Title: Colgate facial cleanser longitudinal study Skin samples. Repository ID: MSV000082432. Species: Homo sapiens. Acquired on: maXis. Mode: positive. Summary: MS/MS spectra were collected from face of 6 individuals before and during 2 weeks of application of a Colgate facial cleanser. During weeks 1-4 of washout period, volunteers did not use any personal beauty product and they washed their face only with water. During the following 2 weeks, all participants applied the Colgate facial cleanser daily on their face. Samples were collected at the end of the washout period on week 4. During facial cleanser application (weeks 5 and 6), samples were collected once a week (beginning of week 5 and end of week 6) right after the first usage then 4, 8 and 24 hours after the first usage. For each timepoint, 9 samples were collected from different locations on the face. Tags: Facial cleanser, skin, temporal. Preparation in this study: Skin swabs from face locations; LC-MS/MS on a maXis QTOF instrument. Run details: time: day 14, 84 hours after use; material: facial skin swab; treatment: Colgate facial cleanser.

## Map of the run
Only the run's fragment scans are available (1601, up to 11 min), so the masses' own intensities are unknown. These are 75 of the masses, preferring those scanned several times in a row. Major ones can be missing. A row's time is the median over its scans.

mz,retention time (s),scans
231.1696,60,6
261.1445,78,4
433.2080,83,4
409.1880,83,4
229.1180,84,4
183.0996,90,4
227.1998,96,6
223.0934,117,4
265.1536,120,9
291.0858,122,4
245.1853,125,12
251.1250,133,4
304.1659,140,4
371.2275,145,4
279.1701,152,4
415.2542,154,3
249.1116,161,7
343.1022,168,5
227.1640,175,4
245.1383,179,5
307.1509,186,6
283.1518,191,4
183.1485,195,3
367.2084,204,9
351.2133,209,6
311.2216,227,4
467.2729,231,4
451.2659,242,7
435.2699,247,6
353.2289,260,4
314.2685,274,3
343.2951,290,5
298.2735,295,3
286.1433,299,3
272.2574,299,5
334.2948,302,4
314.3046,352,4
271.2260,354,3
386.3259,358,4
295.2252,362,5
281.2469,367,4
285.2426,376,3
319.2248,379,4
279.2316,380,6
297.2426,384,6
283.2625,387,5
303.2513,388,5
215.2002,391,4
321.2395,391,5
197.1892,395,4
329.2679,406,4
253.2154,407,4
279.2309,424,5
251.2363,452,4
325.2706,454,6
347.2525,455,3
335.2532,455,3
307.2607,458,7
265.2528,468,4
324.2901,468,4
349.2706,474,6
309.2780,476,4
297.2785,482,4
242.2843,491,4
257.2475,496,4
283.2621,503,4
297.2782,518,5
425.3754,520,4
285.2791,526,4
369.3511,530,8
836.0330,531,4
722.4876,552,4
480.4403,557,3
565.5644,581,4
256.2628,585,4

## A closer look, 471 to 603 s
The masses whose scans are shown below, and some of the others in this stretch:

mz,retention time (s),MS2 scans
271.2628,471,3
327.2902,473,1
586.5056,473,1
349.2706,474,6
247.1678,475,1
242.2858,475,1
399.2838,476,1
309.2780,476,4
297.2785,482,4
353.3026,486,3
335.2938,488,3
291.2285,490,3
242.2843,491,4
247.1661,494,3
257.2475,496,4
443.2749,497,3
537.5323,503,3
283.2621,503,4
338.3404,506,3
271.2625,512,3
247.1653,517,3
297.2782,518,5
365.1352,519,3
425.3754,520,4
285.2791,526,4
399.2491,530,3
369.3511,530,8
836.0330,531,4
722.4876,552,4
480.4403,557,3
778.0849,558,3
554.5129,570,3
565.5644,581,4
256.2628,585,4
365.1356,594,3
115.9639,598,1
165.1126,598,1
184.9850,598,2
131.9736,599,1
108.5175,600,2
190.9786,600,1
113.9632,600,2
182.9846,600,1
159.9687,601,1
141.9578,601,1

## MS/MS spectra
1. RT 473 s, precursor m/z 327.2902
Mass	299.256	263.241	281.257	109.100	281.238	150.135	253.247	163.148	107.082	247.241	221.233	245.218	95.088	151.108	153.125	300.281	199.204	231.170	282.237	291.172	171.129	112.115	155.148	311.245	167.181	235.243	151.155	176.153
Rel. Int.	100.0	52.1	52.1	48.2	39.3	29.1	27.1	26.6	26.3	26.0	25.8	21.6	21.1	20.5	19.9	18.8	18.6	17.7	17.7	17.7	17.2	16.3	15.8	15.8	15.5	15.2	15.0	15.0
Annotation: Mass differences fit HCN to 300.281. No confident formula. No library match.

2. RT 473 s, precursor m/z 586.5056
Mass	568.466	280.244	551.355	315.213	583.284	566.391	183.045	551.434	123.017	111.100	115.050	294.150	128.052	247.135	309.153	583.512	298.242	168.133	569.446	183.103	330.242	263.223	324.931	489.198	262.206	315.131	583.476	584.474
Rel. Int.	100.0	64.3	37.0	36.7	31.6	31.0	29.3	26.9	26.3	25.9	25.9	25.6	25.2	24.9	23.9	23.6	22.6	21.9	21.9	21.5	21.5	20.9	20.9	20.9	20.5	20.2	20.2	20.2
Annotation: Best ion formula, uncertain: C34H68NO6+. A better scan would help confirm this. Some main peaks are unassigned, so the spectrum may be mixed.

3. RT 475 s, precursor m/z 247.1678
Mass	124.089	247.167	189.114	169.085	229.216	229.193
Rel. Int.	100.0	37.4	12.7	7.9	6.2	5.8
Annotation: Ion formula C12H19N6+; adduct and structure open. A better scan would help confirm this. Some main peaks are unassigned, so the spectrum may be mixed.

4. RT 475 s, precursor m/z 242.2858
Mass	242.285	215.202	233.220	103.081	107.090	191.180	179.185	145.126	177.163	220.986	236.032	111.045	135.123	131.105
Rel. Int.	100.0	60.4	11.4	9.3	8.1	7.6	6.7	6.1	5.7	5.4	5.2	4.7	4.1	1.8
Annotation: Best ion formula, uncertain: C16H36N+. A better scan would help confirm this.

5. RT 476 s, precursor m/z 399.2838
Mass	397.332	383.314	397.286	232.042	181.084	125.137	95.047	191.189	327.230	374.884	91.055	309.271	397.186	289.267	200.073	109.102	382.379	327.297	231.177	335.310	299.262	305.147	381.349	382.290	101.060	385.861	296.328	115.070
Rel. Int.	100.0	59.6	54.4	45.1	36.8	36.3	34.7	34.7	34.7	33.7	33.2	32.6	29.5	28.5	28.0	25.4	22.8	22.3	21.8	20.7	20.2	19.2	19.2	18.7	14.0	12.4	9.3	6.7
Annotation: Low-mass fragments fit 109.102 C8H13+, 91.055 C7H7+. Commonly read as 91.055 (benzyl or tropylium), though other structures fit. No confident formula. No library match.

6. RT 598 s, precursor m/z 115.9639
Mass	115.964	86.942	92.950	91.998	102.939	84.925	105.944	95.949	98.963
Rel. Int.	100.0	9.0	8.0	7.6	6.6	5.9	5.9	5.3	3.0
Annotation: Reads as inorganic or metal-containing ion. A better scan would help confirm this.

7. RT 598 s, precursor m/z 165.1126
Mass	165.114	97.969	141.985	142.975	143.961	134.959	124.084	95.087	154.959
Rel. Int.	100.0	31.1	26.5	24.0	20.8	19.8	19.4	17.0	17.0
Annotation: Best ion formula, uncertain: C8H13N4+. A better scan would help confirm this. Some main peaks are unassigned, so the spectrum may be mixed.

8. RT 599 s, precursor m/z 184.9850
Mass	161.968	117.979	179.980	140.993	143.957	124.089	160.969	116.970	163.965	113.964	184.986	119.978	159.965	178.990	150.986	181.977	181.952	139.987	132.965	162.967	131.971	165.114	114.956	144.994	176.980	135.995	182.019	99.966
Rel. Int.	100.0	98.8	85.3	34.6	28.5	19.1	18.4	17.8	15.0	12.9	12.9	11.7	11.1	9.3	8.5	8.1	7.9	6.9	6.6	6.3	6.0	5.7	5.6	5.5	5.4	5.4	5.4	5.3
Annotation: Reads as inorganic or metal-containing ion.

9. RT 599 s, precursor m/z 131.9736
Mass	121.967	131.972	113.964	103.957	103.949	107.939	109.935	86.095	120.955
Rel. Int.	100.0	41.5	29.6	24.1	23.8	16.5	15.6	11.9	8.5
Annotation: Reads as inorganic or metal-containing ion.

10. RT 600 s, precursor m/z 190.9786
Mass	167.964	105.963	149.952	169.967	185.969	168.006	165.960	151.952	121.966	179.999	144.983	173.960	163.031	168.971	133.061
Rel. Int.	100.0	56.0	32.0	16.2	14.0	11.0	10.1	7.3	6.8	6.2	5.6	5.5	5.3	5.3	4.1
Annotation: Reads as inorganic or metal-containing ion.

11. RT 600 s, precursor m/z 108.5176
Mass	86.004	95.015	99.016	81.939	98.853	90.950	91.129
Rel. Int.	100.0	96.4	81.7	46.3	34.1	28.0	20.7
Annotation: Reads as inorganic or metal-containing ion. A better scan would help confirm this.

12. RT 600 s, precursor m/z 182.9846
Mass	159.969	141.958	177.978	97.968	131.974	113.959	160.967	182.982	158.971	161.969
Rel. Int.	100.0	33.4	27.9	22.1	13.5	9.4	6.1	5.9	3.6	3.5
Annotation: Reads as inorganic or metal-containing ion.

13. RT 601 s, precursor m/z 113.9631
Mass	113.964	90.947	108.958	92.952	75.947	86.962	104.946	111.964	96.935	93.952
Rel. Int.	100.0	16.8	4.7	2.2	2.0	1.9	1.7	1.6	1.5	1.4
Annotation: Reads as inorganic or metal-containing ion.

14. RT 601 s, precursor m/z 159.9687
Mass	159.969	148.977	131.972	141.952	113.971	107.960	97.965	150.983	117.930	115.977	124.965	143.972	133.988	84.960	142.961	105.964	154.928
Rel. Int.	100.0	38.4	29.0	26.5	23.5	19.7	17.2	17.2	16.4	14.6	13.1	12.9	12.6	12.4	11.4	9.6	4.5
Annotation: Best ion formula, uncertain: C4H2NO4S+. A better scan would help confirm this. Some main peaks are unassigned, so the spectrum may be mixed.

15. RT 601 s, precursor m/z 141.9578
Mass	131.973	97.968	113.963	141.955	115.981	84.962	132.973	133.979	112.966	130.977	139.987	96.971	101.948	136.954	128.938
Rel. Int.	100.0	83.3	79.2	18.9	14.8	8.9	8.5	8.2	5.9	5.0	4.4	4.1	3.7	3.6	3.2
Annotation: Reads as inorganic or metal-containing ion.

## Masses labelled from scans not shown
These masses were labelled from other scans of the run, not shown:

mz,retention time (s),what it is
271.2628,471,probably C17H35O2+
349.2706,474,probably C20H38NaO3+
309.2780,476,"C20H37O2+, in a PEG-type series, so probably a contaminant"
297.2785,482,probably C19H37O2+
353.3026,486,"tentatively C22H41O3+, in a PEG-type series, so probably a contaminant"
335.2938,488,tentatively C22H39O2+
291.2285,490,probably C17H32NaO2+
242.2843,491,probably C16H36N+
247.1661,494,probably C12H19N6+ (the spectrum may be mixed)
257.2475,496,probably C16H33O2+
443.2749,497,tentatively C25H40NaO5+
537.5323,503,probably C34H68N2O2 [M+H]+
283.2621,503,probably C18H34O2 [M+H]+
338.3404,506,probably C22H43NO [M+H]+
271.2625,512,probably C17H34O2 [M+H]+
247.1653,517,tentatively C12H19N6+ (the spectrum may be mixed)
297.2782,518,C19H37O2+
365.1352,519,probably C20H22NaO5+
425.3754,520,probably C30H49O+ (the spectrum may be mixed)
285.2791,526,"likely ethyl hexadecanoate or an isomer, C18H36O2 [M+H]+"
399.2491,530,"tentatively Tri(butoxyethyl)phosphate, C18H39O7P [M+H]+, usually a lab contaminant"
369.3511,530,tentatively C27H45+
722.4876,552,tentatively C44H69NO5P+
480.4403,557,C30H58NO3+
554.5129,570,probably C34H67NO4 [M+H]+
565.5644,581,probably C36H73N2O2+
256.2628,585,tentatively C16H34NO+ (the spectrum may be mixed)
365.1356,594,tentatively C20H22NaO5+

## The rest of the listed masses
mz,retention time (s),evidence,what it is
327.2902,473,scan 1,unknown
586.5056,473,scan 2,tentatively C34H68NO6+ (the spectrum may be mixed)
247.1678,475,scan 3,probably C12H19N6+ (the spectrum may be mixed)
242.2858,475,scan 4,tentatively C16H36N+
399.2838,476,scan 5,unknown
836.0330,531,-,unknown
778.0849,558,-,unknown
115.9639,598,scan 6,probably an inorganic or metal-containing ion
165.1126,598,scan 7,tentatively C8H13N4+ (the spectrum may be mixed)
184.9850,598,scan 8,probably an inorganic or metal-containing ion
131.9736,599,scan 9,probably an inorganic or metal-containing ion
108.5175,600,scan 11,probably an inorganic or metal-containing ion
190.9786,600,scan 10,probably an inorganic or metal-containing ion
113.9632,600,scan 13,probably an inorganic or metal-containing ion
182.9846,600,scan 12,probably an inorganic or metal-containing ion
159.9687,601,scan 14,tentatively C4H2NO4S+ (the spectrum may be mixed)
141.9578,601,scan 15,probably an inorganic or metal-containing ion